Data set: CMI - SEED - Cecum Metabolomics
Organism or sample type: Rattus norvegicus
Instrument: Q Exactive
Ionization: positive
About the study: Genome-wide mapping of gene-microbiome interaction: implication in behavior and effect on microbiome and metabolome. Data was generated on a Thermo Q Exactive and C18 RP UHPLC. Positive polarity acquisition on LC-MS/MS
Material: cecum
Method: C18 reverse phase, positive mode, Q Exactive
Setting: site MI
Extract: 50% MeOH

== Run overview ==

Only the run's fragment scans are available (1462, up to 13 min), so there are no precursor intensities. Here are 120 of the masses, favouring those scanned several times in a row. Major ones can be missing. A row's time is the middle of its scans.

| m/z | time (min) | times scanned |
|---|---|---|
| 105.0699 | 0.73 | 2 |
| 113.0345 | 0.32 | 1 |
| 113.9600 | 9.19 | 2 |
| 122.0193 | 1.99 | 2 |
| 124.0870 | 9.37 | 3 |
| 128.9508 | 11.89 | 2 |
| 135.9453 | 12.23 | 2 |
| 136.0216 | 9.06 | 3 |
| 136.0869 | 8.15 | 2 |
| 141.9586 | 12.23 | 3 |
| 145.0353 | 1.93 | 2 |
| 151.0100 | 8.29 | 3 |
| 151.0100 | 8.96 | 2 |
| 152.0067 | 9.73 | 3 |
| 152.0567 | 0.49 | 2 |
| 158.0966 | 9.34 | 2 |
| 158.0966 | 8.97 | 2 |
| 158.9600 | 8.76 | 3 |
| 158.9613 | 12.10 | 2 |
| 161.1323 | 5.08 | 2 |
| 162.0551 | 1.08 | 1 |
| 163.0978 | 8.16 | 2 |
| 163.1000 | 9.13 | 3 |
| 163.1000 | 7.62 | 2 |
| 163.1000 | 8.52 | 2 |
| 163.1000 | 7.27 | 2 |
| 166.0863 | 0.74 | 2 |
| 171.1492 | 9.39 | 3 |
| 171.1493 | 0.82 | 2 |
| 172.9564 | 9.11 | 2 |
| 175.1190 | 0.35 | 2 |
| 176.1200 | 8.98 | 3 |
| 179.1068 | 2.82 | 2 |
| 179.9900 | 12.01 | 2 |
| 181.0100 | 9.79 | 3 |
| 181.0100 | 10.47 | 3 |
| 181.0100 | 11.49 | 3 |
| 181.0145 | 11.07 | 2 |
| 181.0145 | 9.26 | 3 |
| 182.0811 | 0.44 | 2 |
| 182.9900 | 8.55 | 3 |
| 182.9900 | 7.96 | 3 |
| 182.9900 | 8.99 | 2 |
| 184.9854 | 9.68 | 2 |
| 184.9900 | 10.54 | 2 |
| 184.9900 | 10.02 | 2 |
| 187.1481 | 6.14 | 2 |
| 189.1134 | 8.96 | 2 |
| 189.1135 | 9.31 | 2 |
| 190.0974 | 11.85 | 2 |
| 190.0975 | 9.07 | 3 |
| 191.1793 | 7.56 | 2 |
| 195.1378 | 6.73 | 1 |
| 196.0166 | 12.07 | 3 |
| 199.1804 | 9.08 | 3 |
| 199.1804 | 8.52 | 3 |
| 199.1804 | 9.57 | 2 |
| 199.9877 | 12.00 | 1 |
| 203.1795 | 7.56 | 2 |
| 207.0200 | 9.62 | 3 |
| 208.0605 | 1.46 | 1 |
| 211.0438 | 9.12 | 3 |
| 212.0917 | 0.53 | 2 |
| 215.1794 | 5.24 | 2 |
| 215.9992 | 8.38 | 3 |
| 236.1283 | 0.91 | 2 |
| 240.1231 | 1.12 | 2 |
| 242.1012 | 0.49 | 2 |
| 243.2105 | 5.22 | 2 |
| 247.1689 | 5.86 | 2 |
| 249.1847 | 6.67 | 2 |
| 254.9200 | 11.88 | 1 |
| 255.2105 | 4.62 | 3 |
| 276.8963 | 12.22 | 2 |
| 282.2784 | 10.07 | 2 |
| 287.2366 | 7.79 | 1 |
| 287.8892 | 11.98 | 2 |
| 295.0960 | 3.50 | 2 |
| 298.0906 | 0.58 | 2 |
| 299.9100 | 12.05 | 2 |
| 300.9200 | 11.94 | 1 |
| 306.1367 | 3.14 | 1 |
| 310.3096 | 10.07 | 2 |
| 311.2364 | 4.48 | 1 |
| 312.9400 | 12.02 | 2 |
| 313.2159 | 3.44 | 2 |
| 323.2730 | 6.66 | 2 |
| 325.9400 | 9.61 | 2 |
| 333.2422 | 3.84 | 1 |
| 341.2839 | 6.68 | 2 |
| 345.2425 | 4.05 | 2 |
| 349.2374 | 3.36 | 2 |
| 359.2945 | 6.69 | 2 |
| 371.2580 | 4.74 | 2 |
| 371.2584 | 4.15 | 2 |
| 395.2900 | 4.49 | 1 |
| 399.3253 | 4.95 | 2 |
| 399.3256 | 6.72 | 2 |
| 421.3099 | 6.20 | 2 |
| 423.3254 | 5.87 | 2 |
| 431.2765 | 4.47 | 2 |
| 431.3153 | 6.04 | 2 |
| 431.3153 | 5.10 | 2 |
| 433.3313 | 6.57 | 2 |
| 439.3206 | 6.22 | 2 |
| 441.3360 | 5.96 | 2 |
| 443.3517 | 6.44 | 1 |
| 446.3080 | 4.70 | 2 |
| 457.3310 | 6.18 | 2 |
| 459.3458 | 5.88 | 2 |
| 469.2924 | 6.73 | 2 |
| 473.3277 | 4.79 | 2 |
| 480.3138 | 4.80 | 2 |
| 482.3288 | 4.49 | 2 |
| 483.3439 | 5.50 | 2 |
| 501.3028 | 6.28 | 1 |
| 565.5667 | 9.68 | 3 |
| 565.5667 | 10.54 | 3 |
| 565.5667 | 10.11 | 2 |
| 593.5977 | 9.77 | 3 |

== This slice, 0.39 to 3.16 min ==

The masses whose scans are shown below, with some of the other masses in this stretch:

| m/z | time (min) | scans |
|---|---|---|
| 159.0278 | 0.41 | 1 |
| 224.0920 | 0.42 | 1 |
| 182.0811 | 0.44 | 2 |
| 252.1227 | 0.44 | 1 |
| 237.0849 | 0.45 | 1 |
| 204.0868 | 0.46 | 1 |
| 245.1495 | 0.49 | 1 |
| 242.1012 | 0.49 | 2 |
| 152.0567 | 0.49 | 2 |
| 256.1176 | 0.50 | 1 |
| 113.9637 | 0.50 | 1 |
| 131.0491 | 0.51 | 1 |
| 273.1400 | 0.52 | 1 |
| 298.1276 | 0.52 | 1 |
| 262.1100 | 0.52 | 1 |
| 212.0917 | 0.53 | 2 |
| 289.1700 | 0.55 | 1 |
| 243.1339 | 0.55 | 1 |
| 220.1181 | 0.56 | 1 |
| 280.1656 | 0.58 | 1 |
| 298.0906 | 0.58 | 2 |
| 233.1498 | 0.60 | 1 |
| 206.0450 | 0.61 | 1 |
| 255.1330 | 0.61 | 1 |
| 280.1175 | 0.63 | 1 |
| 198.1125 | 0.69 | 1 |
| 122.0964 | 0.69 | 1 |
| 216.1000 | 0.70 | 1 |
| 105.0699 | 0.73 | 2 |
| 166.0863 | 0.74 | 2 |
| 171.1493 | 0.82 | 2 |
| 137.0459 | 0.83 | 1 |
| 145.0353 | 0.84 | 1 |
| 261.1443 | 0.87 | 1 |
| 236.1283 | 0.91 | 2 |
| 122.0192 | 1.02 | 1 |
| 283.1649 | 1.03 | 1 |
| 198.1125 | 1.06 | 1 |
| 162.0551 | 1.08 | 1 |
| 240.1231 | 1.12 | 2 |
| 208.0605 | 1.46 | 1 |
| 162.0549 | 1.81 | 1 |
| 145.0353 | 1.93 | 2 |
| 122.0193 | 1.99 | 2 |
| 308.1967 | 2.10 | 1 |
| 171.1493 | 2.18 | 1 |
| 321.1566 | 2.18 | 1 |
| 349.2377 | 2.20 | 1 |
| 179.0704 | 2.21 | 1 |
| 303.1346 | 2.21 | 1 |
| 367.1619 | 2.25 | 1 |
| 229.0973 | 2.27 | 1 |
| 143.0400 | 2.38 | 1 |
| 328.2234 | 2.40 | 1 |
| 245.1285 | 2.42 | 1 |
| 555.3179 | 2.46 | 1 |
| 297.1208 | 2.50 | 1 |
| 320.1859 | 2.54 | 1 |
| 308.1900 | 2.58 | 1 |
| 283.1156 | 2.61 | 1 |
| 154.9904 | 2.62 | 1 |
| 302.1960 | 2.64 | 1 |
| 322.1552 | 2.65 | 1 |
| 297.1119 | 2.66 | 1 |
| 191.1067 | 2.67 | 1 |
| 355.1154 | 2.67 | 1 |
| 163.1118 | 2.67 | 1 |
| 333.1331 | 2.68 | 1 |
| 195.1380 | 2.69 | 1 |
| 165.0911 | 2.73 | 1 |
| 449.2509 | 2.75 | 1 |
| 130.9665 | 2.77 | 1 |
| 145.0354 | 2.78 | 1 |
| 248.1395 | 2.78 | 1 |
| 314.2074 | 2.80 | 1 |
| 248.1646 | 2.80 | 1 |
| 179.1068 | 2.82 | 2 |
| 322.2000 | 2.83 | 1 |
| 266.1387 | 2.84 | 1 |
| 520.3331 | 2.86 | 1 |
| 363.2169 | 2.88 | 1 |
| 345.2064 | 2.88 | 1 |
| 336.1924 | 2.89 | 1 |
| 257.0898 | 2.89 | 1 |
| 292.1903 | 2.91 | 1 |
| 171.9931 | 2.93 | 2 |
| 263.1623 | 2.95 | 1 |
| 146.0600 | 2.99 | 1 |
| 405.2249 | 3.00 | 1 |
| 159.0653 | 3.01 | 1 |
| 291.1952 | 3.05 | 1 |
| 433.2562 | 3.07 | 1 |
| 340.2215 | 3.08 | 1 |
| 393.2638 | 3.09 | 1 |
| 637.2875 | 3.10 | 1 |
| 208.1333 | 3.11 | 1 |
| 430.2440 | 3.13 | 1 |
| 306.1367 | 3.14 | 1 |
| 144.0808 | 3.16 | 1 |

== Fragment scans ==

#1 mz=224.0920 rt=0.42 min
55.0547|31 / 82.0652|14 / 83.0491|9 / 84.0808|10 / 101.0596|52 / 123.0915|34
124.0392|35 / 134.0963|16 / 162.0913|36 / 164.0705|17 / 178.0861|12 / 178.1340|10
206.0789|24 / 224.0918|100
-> Tentative composition C11H14NO4+. Estimated probability 0.50.
Annotated peaks:
- 55.0547 = C4H7+
- 82.0652 = C5H8N+
- 83.0491 = C5H7O+
- 84.0808 = C5H10N+
- 101.0596 = C5H9O2+
- 124.0392 = C6H6NO2+
- 134.0963 = C9H12N+ (loss of C2H2O4)
- 162.0913 = C10H12NO+ (loss of CH2O3)
- 164.0705 = C9H10NO2+ (loss of C2H4O2)
- 178.0861 = C10H12NO2+ (loss of CH2O2)
- 224.0918 = C11H14NO4+ (precursor)

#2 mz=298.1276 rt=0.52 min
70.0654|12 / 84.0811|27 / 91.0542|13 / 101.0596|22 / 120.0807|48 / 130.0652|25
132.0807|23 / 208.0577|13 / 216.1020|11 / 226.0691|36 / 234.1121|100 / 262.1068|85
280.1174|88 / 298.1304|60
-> Ion C14H20NO6+, likely [M+H]+ of C14H19NO6; structure open. Estimated probability 0.93. Likely class: Carboxylic acids and derivatives.
Possible structures for C14H19NO6 [M+H]+ (probability):
- O=C(O)C(Cc1ccccc1)NCC1(O)OCC(O)C1O 0.24
- O=C(O)C(Cc1ccccc1)NCC(=O)C(O)C(O)CO 0.19
- something else 0.57
Annotated peaks:
- 70.0654 = C4H8N+
- 84.0811 = C5H10N+
- 91.0542 = C7H7+
- 101.0596 = C5H9O2+
- 120.0807 = C8H10N+
- 130.0652 = C9H8N+
- 132.0807 = C9H10N+
- 216.1020 = C13H14NO2+
- 234.1121 = C13H16NO3+ (loss of CH2O2 + H2O)
- 262.1068 = C14H16NO4+ (loss of 2 H2O)
- 280.1174 = C14H18NO5+ (loss of H2O)
- 298.1304 = C14H20NO6+ (precursor)

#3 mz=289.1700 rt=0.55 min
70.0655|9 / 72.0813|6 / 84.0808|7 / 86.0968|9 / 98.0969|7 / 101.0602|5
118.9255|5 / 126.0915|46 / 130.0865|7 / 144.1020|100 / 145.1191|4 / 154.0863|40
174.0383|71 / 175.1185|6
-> Low-mass fragments fit 154.0863 C8H12NO2+, 144.1020 C7H14NO2+, 130.0865 C6H12NO2+, 126.0915 C7H12NO+, 98.0969 C6H12N+, 86.0968 C5H12N+, 84.0808 C5H10N+, 72.0813 C4H10N+, 70.0655 C4H8N+. No confident formula. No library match.

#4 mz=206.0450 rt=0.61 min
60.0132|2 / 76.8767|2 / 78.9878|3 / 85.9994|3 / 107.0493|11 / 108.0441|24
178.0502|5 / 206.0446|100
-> Tentative composition C10H8NO4+. Estimated probability 0.88.
Possible structures for C10H7NO4 [M+H]+ (probability):
- xanthurenic acid, O=C(O)c1cc(O)c2cccc(O)c2n1 0.41
- something else 0.59
Annotated peaks:
- 107.0493 = C7H7O+ (loss of C3HNO3)
- 108.0441 = C6H6NO+ (loss of C4H2O3)
- 178.0502 = C9H8NO3+ (loss of CO)
- 206.0446 = C10H8NO4+ (precursor)

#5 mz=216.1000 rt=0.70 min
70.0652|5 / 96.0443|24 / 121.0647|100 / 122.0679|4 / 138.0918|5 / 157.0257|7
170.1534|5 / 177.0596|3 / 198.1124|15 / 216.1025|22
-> Ion formula C11H15NNaO2+; adduct and structure open. Another ion of the same compound would help confirm this. Estimated probability 0.94.
Annotated peaks:
- 70.0652 = C4H8N+
- 96.0443 = C5H6NO+
- 121.0647 = C8H9O+ (loss of C3H6NNaO)
- 138.0918 = C8H12NO+ (loss of C3H3NaO)
- 157.0257 = C8H6NaO2+ (loss of C3H9N)

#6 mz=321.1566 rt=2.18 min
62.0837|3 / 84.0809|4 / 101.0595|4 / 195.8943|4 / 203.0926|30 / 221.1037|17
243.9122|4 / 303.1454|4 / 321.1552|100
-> Ion C15H21N4O4+, likely [M+H]+ of C15H20N4O4; structure open. Estimated probability 0.73.
Annotated peaks:
- 84.0809 = C5H10N+
- 101.0595 = C5H9O2+
- 203.0926 = C10H11N4O+
- 221.1037 = C10H13N4O2+
- 303.1454 = C15H19N4O3+ (loss of H2O)
- 321.1552 = C15H21N4O4+ (precursor)

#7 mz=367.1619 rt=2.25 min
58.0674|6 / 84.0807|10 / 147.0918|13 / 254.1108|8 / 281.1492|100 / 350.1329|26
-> Low-mass fragments fit 147.0918 C9H11N2+, 84.0807 C5H10N+. Ranked ion formulas (unconfirmed): C19H24N2NaO4+, score 0.37; C16H23N4O6+, score 0.14. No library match.

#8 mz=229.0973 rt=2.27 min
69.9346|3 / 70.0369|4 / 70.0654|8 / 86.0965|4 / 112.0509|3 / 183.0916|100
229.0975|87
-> Tentative composition C13H13N2O2+. Estimated probability 0.76.
Possible structures for C13H12N2O2 [M+H]+ (probability):
- CC1=NC(C(=O)O)Cc2c1[nH]c1ccccc21 0.32
- something else 0.68
Annotated peaks:
- 70.0654 = C4H8N+
- 183.0916 = C12H11N2+ (loss of CH2O2)
- 229.0975 = C13H13N2O2+ (precursor)

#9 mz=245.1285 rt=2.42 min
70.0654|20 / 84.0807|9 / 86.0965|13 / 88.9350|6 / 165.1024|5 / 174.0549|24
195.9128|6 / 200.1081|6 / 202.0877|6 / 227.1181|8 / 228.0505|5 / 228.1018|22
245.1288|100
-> Ion C14H17N2O2+, likely [M+H]+ of C14H16N2O2; structure open. Estimated probability 0.81.
Annotated peaks:
- 70.0654 = C4H8N+
- 84.0807 = C5H10N+
- 86.0965 = C5H12N+
- 165.1024 = C9H13N2O+ (loss of C5H4O)
- 174.0549 = C10H8NO2+ (loss of C4H9N)
- 227.1181 = C14H15N2O+ (loss of H2O)
- 228.1018 = C14H14NO2+ (loss of NH3)
- 245.1288 = C14H17N2O2+ (precursor)

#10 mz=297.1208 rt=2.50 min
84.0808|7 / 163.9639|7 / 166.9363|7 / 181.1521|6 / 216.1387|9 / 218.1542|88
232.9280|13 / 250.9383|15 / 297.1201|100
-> Ion formula C15H18N2NaO3+; adduct and structure open. Another ion of the same compound would help confirm this.

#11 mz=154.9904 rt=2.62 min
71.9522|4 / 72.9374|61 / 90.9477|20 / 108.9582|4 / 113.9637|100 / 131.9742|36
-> Reads as inorganic or metal-containing ion. Estimated probability 0.80.

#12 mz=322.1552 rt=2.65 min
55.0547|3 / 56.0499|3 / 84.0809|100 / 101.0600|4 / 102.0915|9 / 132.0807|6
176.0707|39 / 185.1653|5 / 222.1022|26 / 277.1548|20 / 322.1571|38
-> Ranked ion formulas (unconfirmed): C19H20N3O2+, score 0.89. The first would be C19H19N3O2 as [M+H]+. Under C19H20N3O2+: assigned ions: 222.1022 C14H12N3+, 176.0707 C10H10NO2+, 132.0807 C9H10N+, 102.0915 C5H12NO+, 84.0809 C5H10N+. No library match.

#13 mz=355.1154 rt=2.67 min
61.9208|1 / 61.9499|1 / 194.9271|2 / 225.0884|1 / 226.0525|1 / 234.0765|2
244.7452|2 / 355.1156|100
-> Ion formula C18H20NaO6+; adduct and structure open. Another ion of the same compound would help confirm this.

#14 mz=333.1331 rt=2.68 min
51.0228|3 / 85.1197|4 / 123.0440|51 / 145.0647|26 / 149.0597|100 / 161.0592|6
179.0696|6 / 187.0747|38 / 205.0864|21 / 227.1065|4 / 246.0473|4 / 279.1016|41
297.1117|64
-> Ion formula C18H21O6+; adduct and structure open. Estimated probability 1.00.
Annotated peaks:
- 123.0440 = C7H7O2+
- 145.0647 = C10H9O+
- 149.0597 = C9H9O2+
- 161.0592 = C10H9O2+
- 179.0696 = C10H11O3+
- 187.0747 = C12H11O2+
- 205.0864 = C12H13O3+
- 227.1065 = C15H15O2+
- 279.1016 = C18H15O3+ (loss of 3 H2O)
- 297.1117 = C18H17O4+ (loss of 2 H2O)

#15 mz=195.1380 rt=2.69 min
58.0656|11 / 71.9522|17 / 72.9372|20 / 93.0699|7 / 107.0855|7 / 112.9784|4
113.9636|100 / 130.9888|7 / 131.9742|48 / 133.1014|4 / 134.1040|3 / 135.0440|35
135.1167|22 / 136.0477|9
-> Ion C12H19O2+, likely [M+H]+ of C12H18O2; structure open. Much of the strong signal is not assigned to this ion.

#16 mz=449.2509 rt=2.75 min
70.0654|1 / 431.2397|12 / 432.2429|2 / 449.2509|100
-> Ion formula C23H38NaO7+; adduct and structure open. A better scan would help confirm this. Estimated probability 0.92.
Annotated peaks:
- 431.2397 = C23H36NaO6+ (loss of H2O)
- 449.2509 = C23H38NaO7+ (precursor)

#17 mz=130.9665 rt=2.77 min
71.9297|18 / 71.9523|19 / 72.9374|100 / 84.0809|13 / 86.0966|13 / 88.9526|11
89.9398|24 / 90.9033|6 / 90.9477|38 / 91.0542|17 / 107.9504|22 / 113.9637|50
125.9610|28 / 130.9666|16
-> Reads as inorganic or metal-containing ion. Estimated probability 0.80.

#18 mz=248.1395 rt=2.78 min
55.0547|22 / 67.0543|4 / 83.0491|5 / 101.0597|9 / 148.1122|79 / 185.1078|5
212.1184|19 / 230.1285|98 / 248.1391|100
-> Tentative composition C13H18N3O2+. A better scan would help confirm this. Estimated probability 0.79.
Annotated peaks:
- 55.0547 = C4H7+
- 67.0543 = C5H7+
- 83.0491 = C5H7O+
- 101.0597 = C5H9O2+
- 148.1122 = C10H14N+
- 185.1078 = C12H13N2+ (loss of CH5NO2)
- 212.1184 = C13H14N3+ (loss of 2 H2O)
- 230.1285 = C13H16N3O+ (loss of H2O)
- 248.1391 = C13H18N3O2+ (precursor)

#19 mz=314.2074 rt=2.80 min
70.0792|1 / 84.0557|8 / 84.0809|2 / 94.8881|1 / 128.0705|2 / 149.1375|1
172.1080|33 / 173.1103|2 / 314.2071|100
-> Ion C15H28N3O4+, likely [M+H]+ of C15H27N3O4; structure open. Estimated probability 0.73.
Possible structures for C15H27N3O4 [M+H]+ (probability):
- CC(C)=CCCC(C(=O)O)C1CN(CC(O)CCO)C(=N)N1 0.45
- CC(C)CC1CC(C(=O)O)C2CN(CC(O)CCO)C(=N)N12 (in silico) 0.03
- something else 0.52
Annotated peaks:
- 84.0557 = C3H6N3+
- 84.0809 = C5H10N+
- 128.0705 = C6H10NO2+
- 172.1080 = C7H14N3O2+
- 314.2071 = C15H28N3O4+ (precursor)

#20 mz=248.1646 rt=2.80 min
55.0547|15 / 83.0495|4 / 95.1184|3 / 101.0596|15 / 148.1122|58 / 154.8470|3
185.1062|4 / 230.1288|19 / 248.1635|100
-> Tentative composition C15H22NO2+. Estimated probability 0.64.
Annotated peaks:
- 55.0547 = C4H7+
- 83.0495 = C5H7O+
- 101.0596 = C5H9O2+
- 148.1122 = C10H14N+
- 248.1635 = C15H22NO2+ (precursor)

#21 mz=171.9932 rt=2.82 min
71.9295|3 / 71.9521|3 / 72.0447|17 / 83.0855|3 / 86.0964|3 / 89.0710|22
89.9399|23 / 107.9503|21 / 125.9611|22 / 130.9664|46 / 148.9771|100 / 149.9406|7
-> Reads as inorganic or metal-containing ion. Estimated probability 0.80.

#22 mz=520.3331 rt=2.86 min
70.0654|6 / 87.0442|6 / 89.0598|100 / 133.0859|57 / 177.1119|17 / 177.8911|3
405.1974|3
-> Ion formula C22H50NO12+; adduct and structure open. Estimated probability 0.98. Likely class: Organooxygen compounds.
Annotated peaks:
- 87.0442 = C4H7O2+
- 89.0598 = C4H9O2+
- 133.0859 = C6H13O3+
- 177.1119 = C8H17O4+

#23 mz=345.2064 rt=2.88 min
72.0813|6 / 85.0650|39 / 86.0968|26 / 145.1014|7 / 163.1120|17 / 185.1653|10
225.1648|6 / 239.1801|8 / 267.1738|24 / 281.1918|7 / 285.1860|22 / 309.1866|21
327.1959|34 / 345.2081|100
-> Precursor loses H2O to 327.1959, 2 H2O to 309.1866, C2H4O2 to 285.1860. Low-mass fragments fit 163.1120 C11H15O+, 145.1014 C11H13+, 86.0968 C5H12N+, 85.0650 C5H9O+, 72.0813 C4H10N+. No confident formula. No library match.

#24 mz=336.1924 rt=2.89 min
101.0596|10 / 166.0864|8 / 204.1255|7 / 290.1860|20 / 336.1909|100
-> Ion C17H26N3O4+, likely [M+H]+ of C17H25N3O4; structure open. A better scan would help confirm this. Estimated probability 0.78.
Possible structures for C17H25N3O4 [M+H]+ (probability):
- Ile-Gly-Phe, CCC(C)C(N)C(=O)NCC(=O)NC(Cc1ccccc1)C(=O)O 0.42
- Leu-Gly-Phe, CC(C)CC(N)C(=O)NCC(=O)NC(Cc1ccccc1)C(=O)O 0.11
- something else 0.47
Annotated peaks:
- 101.0596 = C5H9O2+
- 166.0864 = C9H12NO2+
- 204.1255 = C12H16N2O+•
- 290.1860 = C16H24N3O2+ (loss of CH2O2)
- 336.1909 = C17H26N3O4+ (precursor)

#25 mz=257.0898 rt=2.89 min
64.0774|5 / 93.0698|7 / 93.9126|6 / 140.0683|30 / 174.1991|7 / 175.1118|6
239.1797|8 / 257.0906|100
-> Ion formula C12H14N2NaO3+; adduct and structure open. Another ion of the same compound would help confirm this.

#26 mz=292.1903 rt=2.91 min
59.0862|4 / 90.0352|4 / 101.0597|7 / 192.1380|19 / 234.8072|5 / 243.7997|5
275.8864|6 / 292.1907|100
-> Ion C17H26NO3+, likely [M+H]+ of C17H25NO3; structure open. Estimated probability 0.78.
Annotated peaks:
- 59.0862 = C4H11+
- 101.0597 = C5H9O2+
- 192.1380 = C12H18NO+
- 292.1907 = C17H26NO3+ (precursor)

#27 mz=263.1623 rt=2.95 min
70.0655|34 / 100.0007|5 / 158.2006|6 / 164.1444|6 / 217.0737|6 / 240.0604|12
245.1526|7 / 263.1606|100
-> Precursor loses H2O to 245.1526. Low-mass fragments fit 70.0655 C4H8N+. No confident formula. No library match.

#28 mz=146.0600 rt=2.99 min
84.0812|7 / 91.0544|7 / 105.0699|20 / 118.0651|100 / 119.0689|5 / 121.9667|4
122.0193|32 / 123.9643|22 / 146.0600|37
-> Ion formula C9H8NO+; adduct and structure open. A better scan would help confirm this. Estimated probability 0.98.
Annotated peaks:
- 91.0544 = C7H7+ (loss of C2HNO)
- 118.0651 = C8H8N+ (loss of CO)
- 146.0600 = C9H8NO+ (precursor)

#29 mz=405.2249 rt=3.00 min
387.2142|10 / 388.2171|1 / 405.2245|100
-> Ion C21H34NaO6+, likely [M+Na]+ of C21H34O6; structure open. Estimated probability 0.98.
Possible structures for C21H34O6 [M+Na]+ (probability):
- Sarcostin, CC(O)C1(O)CCC2(O)C3(O)CC=C4CC(O)CCC4(C)C3CC(O)C12C 0.16
- CC(O)C1(O)CCC2(O)C3CC=C4CC(O)CCC4(C)C3C(O)C2(O)C1C 0.03
- something else 0.81
Annotated peaks:
- 387.2142 = C21H32NaO5+ (loss of H2O)
- 405.2245 = C21H34NaO6+ (precursor)

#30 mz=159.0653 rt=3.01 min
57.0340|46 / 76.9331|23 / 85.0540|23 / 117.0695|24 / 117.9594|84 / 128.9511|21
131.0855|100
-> Reads as inorganic or metal-containing ion. A better scan would help confirm this. Estimated probability 0.78.

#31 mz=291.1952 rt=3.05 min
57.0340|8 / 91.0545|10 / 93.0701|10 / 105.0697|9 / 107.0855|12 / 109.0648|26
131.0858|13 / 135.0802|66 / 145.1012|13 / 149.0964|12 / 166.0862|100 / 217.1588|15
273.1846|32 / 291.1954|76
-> Tentative composition C18H27O3+. Estimated probability 0.75.
Annotated peaks:
- 57.0340 = C3H5O+
- 91.0545 = C7H7+
- 93.0701 = C7H9+
- 105.0697 = C8H9+
- 107.0855 = C8H11+
- 109.0648 = C7H9O+
- 131.0858 = C10H11+
- 135.0802 = C9H11O+
- 145.1012 = C11H13+
- 149.0964 = C10H13O+
- 217.1588 = C15H21O+ (loss of C3H6O2)
- 273.1846 = C18H25O2+ (loss of H2O)
- 291.1954 = C18H27O3+ (precursor)

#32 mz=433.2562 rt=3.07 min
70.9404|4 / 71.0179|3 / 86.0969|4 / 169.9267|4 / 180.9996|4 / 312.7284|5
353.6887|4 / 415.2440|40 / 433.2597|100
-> Low-mass fragments fit 86.0969 C5H12N+. No confident formula. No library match.

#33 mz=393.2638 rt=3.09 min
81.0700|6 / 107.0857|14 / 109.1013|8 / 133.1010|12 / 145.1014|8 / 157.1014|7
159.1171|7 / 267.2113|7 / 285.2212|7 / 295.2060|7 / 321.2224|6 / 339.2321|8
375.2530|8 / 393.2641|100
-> Precursor loses H2O to 375.2530, 3 H2O to 339.2321. Low-mass fragments fit 159.1171 C12H15+, 157.1014 C12H13+, 145.1014 C11H13+, 133.1010 C10H13+, 109.1013 C8H13+, 107.0857 C8H11+, 81.0700 C6H9+. No confident formula. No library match.

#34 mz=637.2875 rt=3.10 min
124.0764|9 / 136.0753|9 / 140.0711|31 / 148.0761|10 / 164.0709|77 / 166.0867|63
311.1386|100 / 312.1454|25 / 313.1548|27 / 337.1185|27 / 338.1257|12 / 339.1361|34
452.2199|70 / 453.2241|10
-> Tentative composition C33H41N4O9+. Estimated probability 0.74.
Annotated peaks:
- 124.0764 = C7H10NO+
- 136.0753 = C8H10NO+
- 140.0711 = C7H10NO2+
- 148.0761 = C9H10NO+
- 164.0709 = C9H10NO2+
- 166.0867 = C9H12NO2+
- 311.1386 = C18H19N2O3+
- 312.1454 = C15H22NO6+
- 313.1548 = C18H21N2O3+
- 337.1185 = C19H17N2O4+
- 338.1257 = C19H18N2O4+•
- 339.1361 = C22H17N3O+•

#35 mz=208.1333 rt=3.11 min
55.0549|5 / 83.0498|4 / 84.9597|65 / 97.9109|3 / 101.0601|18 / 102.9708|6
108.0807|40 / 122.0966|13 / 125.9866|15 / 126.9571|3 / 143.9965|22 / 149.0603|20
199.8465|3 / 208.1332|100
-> Ion formula C12H18NO2+; adduct and structure open. A better scan would help confirm this.

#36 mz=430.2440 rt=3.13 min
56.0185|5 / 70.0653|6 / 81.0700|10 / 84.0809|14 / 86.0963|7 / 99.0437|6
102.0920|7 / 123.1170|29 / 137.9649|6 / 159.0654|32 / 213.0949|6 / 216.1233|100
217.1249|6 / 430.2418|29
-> Likely COC(=O)CCC(=O)OCCN1C(C)(C)CC(OC(=O)CCC(=O)OC)CC1(C)C (C21H35NO8, [M+H]+). Estimated probability 0.76. Likely class: Carboxylic acids and derivatives.
Possible structures for C21H35NO8 [M+H]+ (probability):
- COC(=O)CCC(=O)OCCN1C(C)(C)CC(OC(=O)CCC(=O)OC)CC1(C)C 0.76
- something else 0.24
Annotated peaks:
- 70.0653 = C4H8N+
- 81.0700 = C6H9+
- 84.0809 = C5H10N+ tetrahydropyridinium (piperidine type)
- 86.0963 = C5H12N+
- 99.0437 = C5H7O2+
- 102.0920 = C5H12NO+
- 123.1170 = C9H15+
- 159.0654 = C7H11O4+ from *CCOC(=O)CCC(=O)OC
- 216.1233 = C10H18NO4+
- 430.2418 = C21H36NO8+ (precursor)

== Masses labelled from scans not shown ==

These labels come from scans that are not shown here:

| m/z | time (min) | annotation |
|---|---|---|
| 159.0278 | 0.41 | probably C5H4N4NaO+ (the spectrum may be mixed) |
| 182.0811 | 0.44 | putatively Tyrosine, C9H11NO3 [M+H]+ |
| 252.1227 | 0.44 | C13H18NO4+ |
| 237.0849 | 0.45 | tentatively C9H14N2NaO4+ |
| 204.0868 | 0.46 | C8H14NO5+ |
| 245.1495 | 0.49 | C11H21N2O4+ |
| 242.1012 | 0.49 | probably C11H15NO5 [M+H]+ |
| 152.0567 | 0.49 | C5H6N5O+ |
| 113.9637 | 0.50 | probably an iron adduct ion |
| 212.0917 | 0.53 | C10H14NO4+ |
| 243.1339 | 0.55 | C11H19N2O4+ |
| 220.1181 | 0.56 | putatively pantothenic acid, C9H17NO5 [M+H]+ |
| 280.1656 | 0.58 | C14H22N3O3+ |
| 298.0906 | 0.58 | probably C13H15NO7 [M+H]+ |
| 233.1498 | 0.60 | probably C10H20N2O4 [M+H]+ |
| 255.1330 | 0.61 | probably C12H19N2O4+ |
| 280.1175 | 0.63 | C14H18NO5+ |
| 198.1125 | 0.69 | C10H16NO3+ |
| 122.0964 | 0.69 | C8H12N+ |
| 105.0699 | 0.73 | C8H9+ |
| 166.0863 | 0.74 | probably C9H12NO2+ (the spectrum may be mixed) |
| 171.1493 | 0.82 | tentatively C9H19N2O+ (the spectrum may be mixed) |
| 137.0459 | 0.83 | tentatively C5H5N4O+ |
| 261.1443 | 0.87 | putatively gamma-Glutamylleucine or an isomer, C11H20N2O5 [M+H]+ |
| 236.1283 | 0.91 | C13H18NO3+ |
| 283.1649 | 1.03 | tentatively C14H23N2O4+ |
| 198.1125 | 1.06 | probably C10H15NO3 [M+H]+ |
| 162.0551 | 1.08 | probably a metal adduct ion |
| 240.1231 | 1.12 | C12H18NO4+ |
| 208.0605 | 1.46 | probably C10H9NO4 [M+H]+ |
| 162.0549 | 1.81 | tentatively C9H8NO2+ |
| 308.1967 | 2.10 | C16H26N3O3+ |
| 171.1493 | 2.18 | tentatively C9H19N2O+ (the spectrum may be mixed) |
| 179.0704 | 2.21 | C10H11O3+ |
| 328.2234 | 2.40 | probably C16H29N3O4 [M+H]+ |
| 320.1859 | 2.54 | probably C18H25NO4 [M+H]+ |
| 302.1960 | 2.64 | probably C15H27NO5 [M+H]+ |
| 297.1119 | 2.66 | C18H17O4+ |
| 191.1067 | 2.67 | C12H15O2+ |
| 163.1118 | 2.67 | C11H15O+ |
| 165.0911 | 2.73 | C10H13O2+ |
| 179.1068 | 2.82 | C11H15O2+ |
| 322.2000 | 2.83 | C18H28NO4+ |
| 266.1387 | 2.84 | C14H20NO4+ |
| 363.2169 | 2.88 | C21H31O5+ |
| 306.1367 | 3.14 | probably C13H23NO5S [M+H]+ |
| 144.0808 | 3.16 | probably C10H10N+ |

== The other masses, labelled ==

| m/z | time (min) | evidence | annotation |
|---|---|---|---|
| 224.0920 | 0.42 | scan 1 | tentatively C11H14NO4+ |
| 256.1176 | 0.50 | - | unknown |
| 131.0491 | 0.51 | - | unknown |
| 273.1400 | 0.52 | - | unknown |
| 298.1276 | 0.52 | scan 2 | probably C14H19NO6 [M+H]+ |
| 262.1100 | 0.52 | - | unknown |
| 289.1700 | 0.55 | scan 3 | unknown |
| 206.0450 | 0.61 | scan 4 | tentatively C10H8NO4+ |
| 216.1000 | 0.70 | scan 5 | probably C11H15NNaO2+ |
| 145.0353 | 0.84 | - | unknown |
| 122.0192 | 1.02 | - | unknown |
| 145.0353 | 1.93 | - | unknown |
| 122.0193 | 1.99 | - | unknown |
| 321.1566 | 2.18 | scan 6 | probably C15H20N4O4 [M+H]+ |
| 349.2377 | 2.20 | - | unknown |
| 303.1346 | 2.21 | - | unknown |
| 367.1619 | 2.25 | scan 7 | unknown |
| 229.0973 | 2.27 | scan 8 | tentatively C13H13N2O2+ |
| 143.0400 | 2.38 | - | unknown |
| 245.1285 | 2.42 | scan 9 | probably C14H16N2O2 [M+H]+ |
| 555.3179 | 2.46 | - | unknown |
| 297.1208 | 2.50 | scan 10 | probably C15H18N2NaO3+ |
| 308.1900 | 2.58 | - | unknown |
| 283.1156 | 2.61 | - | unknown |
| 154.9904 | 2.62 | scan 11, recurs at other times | probably an inorganic or metal-containing ion (perhaps background, or a peak's tail) |
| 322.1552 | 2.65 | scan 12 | unknown |
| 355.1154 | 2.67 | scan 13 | probably C18H20NaO6+ |
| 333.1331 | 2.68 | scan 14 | C18H21O6+ |
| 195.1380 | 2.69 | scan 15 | probably C12H18O2 [M+H]+ (the spectrum may be mixed) |
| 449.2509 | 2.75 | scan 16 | probably C23H38NaO7+ |
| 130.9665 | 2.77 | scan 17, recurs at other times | probably an inorganic or metal-containing ion (perhaps background, or a peak's tail) |
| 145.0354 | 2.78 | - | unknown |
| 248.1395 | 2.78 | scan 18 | tentatively C13H18N3O2+ |
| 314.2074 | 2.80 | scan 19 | probably C15H27N3O4 [M+H]+ |
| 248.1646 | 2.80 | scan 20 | tentatively C15H22NO2+ |
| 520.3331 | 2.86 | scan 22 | C22H50NO12+ |
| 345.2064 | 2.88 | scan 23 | unknown |
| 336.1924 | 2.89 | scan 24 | probably C17H25N3O4 [M+H]+ |
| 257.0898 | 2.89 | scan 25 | probably C12H14N2NaO3+ |
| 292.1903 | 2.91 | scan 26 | probably C17H25NO3 [M+H]+ |
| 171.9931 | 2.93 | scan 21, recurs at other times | probably an inorganic or metal-containing ion (perhaps background, or a peak's tail) |
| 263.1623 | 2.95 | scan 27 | unknown |
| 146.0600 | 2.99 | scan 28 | probably C9H8NO+ |
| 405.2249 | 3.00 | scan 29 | probably C21H34O6 [M+Na]+ |
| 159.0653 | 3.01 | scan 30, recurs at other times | probably an inorganic or metal-containing ion (perhaps background, or a peak's tail) |
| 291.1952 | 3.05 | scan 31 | tentatively C18H27O3+ |
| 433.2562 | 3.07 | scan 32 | unknown |
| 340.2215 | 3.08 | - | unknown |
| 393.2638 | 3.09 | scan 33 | unknown |
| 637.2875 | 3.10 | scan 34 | tentatively C33H41N4O9+ |
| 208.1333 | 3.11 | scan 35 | probably C12H18NO2+ |
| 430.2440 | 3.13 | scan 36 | likely COC(=O)CCC(=O)OCCN1C(C)(C)CC(OC(=O)CCC(=O)OC)CC1(C)C, C21H35NO8 [M+H]+, usually a lab contaminant |